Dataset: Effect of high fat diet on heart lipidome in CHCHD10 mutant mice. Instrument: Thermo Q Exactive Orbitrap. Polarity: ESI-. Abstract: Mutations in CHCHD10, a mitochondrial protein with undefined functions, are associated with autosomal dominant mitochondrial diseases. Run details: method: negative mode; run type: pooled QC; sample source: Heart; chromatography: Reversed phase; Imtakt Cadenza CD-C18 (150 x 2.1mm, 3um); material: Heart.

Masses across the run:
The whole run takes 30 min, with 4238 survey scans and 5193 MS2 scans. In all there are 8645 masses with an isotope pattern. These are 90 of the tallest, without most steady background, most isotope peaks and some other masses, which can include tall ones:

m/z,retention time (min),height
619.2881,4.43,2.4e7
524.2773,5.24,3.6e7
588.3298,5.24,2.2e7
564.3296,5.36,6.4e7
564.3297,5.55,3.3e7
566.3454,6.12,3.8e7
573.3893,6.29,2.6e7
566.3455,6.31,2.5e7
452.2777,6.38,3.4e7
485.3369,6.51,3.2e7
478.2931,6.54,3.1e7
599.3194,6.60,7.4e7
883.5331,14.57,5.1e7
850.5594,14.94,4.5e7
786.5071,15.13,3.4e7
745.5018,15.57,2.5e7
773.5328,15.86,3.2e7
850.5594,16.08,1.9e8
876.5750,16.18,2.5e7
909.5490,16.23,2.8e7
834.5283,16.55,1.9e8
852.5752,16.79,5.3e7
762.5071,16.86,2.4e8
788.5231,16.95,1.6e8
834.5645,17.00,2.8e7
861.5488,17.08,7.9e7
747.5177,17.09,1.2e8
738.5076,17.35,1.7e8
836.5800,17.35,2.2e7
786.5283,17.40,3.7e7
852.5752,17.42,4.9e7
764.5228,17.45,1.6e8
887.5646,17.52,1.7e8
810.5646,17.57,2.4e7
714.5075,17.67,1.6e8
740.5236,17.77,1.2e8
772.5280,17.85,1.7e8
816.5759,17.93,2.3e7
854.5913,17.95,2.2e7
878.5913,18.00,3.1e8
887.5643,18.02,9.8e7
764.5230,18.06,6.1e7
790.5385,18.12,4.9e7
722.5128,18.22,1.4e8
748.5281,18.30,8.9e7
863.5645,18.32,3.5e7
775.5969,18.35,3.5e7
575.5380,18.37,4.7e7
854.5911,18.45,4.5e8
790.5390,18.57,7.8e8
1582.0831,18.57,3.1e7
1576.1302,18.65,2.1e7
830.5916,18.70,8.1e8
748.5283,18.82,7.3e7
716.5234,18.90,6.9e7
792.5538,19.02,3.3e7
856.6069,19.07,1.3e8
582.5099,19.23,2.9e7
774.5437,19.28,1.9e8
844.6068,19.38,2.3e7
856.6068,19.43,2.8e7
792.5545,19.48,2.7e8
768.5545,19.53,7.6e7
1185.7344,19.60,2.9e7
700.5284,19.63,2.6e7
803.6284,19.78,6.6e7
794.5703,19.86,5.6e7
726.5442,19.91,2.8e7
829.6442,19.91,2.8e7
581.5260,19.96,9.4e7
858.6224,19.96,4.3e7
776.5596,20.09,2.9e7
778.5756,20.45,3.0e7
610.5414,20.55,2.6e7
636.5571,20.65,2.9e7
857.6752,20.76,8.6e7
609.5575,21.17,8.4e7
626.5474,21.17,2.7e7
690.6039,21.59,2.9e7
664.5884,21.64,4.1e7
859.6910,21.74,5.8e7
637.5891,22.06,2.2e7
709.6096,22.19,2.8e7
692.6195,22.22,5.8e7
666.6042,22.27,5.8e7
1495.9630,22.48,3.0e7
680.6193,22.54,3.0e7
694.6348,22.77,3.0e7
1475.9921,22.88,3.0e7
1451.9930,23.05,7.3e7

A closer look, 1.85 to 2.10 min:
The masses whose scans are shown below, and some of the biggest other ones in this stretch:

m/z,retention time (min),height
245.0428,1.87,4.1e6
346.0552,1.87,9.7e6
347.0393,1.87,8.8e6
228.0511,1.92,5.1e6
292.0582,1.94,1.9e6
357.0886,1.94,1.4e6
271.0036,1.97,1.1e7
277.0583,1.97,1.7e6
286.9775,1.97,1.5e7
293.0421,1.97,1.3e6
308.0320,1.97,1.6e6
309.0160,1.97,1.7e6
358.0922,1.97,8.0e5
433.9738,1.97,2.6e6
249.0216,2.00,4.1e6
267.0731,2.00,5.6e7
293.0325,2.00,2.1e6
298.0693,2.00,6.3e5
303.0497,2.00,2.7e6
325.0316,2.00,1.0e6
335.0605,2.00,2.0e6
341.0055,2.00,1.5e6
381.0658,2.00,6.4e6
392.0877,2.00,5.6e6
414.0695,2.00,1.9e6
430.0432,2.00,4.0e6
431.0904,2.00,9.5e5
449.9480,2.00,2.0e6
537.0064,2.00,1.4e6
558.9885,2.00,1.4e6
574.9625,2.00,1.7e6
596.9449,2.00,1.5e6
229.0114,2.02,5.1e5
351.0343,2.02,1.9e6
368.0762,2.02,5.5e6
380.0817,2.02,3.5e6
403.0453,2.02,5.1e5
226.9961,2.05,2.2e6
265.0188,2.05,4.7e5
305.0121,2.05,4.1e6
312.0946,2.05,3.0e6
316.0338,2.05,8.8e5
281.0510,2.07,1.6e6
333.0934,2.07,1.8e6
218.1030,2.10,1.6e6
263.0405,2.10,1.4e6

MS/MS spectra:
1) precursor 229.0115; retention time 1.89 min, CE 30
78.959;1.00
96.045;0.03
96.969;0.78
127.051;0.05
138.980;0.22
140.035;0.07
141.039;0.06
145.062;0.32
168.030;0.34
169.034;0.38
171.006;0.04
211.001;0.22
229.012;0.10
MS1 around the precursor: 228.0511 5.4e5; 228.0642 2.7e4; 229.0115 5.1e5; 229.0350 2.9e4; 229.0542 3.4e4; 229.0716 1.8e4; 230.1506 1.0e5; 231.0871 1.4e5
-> Likely formula C5H11O8P ([M-H]-, ion C5H10O8P-). Estimated probability 1.00.
Peak assignments:
229.012: C5H10O8P- (precursor)
211.001: C5H8O7P- (loss of H2O)
171.006: C3H8O6P- (loss of C2H2O2)
138.980: C2H4O5P- (loss of C3H6O3)
96.969: H2O4P-
78.959: O3P-
Ranked candidates for C5H11O8P [M-H]-:
Ribulose 5-phosphate, O=C(CO)C(O)C(O)COP(=O)(O)O: 0.26
ribose 1-phosphate, O=P(O)(O)OC1OC(CO)C(O)C1O: 0.08
Ribose 5-phosphate, O=P(O)(O)OCC1OC(O)C(O)C1O: 0.07
none of these: 0.59

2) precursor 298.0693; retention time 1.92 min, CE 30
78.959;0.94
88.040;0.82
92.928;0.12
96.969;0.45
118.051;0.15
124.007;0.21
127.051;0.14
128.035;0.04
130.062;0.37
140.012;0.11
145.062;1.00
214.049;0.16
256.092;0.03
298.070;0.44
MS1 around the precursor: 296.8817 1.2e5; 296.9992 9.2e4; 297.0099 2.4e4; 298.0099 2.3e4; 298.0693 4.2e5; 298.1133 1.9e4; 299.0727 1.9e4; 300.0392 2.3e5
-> Likely formula C9H18NO8P ([M-H]-, ion C9H17NO8P-). Estimated probability 0.81.
Peak assignments:
298.070: C9H17NO8P- (precursor)
214.049: C5H13NO6P- (loss of C4H4O2)
140.012: C2H7NO4P-
118.051: C4H8NO3-
96.969: H2O4P-
88.040: C3H6NO2-
78.959: O3P-
Ranked candidates for C9H18NO8P [M-H]-:
Phosphopantothenic acid, CC(C)(COP(=O)(O)O)C(O)C(=O)NCCC(=O)O: 0.32
CC(=O)OCC(COP(=O)(O)OCCN)OC(C)=O: 0.04
none of these: 0.64

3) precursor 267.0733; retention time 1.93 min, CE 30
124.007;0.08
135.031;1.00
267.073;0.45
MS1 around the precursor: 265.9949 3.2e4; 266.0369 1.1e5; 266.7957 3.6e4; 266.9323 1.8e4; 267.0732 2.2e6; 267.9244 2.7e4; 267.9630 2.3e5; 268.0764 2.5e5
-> Likely formula C10H12N4O5 ([M-H]-, ion C10H11N4O5-). Estimated probability 0.87.
Peak assignments:
267.073: C10H11N4O5- (precursor)
135.031: C5H3N4O-
Ranked candidates for C10H12N4O5 [M-H]-:
Inosine, O=c1nc[nH]c2c1ncn2C1OC(CO)C(O)C1O: 0.11
Allopurinol riboside, OCC1OC(n2ncc3c(O)ncnc32)C(O)C1O: 0.04
none of these: 0.85

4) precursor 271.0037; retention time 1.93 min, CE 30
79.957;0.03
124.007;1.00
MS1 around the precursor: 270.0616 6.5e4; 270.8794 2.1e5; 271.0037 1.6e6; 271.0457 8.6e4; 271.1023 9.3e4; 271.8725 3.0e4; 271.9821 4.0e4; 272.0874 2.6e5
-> Best ion formula, uncertain: C4H12N2NaO6S2-. Another ion of the same compound would help confirm this. Estimated probability 0.87.
Peak assignments:
124.007: C2H6NO3S-

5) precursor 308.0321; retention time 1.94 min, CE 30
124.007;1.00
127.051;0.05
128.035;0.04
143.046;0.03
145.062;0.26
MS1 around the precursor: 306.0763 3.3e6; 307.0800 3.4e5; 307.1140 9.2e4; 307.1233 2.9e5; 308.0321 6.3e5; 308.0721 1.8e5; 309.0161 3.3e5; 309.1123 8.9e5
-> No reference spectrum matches. Formula: undetermined.

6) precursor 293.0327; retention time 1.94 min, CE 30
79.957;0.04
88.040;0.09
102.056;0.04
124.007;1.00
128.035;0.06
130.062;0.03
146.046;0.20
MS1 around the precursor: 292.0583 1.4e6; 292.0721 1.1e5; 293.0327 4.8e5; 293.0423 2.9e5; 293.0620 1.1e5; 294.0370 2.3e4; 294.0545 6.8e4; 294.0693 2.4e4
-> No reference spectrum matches. Formula: undetermined.

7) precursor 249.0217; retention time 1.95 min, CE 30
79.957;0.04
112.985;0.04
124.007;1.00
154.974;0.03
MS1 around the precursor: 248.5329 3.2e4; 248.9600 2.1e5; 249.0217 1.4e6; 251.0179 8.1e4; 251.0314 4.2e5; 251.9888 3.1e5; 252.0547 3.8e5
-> Best ion formula, uncertain: C4H13N2O6S2-. Estimated probability 0.89.
Peak assignments:
124.007: C2H6NO3S-

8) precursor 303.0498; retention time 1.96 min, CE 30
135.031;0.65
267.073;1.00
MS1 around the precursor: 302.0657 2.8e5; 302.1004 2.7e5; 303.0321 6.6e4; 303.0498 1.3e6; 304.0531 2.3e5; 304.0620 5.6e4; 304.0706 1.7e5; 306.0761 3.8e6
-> Comes out with scan 3, and the two masses fit one molecule, C10H12N4O5, as [M-H]- there and [M+Cl]- here. [M+Cl]- of C10H12N4O5, probably Inosine, O=c1nc[nH]c2c1ncn2C1OC(CO)C(O)C1O. Estimated probability 0.73. Class: Purine nucleosides.
Peak assignments:
267.073: C10H11N4O5- (loss of HCl)
135.031: C5H3N4O- from *n1cnc2c(=O)nc[nH]c21
Ranked candidates for C10H12N4O5 [M+Cl]-:
Inosine, O=c1nc[nH]c2c1ncn2C1OC(CO)C(O)C1O: 0.73
Allopurinol riboside, OCC1OC(n2ncc3c(O)ncnc32)C(O)C1O: 0.12
none of these: 0.15

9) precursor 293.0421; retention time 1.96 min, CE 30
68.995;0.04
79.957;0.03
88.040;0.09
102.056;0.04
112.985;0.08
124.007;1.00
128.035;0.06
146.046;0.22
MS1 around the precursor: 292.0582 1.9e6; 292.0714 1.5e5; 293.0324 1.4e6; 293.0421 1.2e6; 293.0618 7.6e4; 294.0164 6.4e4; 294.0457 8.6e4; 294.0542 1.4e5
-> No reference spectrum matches. Formula: undetermined. The spectrum may be mixed.

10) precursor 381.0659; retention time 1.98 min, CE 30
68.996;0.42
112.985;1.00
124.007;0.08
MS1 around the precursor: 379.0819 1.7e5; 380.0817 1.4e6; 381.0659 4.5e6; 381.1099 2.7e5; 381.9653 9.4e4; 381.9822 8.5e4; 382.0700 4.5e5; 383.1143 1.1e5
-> Comes out with scan 8, and together they fit one molecule, C10H12N4O5, as [M+Cl]- there and [M+CF3COO]- here. The ion is then C12H12F3N4O7-.
Peak assignments:
112.985: C2F3O2-
68.996: CF3-

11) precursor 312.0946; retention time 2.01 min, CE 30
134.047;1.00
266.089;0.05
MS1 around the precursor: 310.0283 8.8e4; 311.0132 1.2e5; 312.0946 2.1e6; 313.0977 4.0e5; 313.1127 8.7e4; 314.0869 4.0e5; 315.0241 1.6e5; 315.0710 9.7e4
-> Ion formula C11H14N5O6-; adduct and structure open. Estimated probability 1.00.
Peak assignments:
266.089: C10H12N5O4- (loss of CH2O2)
134.047: C5H4N5-

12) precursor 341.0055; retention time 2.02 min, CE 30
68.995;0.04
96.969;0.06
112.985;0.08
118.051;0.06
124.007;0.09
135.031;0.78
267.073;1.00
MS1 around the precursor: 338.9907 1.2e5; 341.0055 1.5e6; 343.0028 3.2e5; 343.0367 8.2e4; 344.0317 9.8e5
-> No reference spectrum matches. Formula: undetermined.

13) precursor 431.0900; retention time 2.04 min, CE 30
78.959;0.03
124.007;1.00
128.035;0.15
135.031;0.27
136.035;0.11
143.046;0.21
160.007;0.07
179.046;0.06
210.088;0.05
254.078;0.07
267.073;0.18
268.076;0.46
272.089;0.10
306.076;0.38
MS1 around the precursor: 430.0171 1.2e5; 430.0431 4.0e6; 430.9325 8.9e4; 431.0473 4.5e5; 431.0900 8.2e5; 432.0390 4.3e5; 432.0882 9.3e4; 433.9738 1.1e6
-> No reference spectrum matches. Formula: undetermined.

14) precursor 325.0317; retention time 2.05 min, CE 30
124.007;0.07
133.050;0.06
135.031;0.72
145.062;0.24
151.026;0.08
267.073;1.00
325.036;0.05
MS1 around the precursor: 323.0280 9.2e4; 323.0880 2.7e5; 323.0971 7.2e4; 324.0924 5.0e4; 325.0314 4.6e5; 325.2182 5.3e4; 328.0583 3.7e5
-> Ion formula C10H11ClN4NaO5-; adduct and structure open. Another ion of the same compound would help confirm this. Estimated probability 0.96.
Peak assignments:
325.036: C10H11ClN4NaO5- (precursor)
267.073: C10H11N4O5- (loss of ClNa)
151.026: C5H3N4O2-
145.062: C5H9N2O3-
135.031: C5H3N4O-

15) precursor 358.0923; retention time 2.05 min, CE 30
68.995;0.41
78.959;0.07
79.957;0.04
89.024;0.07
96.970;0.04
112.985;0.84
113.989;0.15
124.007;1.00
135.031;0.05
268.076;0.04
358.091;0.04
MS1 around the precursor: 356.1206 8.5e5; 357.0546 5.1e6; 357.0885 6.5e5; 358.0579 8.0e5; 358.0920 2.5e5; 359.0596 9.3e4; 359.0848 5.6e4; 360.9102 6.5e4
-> Best ion formula, uncertain: C11H22N2O7PS-. What was isolated is the M+1 isotope of that ion. The spectrum may be mixed.

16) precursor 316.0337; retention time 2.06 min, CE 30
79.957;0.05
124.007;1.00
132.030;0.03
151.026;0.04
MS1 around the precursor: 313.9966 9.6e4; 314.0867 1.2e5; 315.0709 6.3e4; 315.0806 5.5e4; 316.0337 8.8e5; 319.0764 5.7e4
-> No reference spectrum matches. Candidate ion formulas, none certain: C10H11N3O7P- 0.23.

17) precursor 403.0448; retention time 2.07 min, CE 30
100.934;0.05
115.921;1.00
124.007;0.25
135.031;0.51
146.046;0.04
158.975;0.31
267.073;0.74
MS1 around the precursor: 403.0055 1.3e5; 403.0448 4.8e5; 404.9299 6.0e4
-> Reads as inorganic or metal-containing ion. Estimated probability 0.80.

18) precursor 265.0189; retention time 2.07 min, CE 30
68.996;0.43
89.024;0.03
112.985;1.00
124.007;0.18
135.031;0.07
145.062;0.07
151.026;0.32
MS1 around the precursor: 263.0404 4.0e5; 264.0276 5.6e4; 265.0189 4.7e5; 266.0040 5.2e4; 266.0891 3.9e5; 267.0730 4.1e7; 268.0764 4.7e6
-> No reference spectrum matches. Formula: undetermined.

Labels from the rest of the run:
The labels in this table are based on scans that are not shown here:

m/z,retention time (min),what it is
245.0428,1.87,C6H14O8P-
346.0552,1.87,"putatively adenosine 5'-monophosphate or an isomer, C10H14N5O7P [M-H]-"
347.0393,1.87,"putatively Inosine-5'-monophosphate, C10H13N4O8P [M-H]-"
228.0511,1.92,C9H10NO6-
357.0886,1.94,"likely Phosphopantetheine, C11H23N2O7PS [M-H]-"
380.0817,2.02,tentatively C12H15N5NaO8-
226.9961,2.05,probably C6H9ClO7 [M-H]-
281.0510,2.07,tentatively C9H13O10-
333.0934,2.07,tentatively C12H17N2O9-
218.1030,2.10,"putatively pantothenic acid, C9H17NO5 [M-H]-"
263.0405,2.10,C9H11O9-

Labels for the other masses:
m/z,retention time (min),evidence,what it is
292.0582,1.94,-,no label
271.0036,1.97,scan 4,tentatively C4H12N2NaO6S2-
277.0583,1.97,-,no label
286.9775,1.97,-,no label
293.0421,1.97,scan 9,no label
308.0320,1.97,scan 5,no label
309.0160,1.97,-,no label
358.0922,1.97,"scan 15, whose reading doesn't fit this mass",no label
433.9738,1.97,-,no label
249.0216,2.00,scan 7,tentatively C4H13N2O6S2-
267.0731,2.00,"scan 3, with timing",probably [M-H]- of the molecule that gives 303.0497 (likely Inosine)
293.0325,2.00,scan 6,no label
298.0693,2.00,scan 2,probably C9H18NO8P [M-H]-
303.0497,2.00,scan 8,"likely Inosine, C10H12N4O5 [M+Cl]-"
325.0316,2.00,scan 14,probably C10H11ClN4NaO5-
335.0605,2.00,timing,probably [M-H+HCOONa]- of the molecule that gives 303.0497 (likely Inosine)
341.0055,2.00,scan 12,no label
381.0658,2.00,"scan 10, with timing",probably [M+CF3COO]- of the molecule that gives 303.0497 (likely Inosine)
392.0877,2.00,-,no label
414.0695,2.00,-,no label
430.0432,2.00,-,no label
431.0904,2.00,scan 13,no label
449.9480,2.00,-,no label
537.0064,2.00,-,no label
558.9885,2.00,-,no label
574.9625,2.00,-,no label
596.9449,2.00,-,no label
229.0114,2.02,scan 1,probably C5H11O8P [M-H]-
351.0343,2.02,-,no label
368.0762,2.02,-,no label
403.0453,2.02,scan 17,probably an inorganic or metal-containing ion
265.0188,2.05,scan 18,no label
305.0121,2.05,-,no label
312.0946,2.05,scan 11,C11H14N5O6-
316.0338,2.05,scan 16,no label

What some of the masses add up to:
- At 2.00 min, 4 masses probably come from one molecule, likely Inosine (C10H12N4O5): 303.0497 [M+Cl]-, 267.0731 [M-H]-, 335.0605 [M-H+HCOONa]- and 381.0658 [M+CF3COO]-.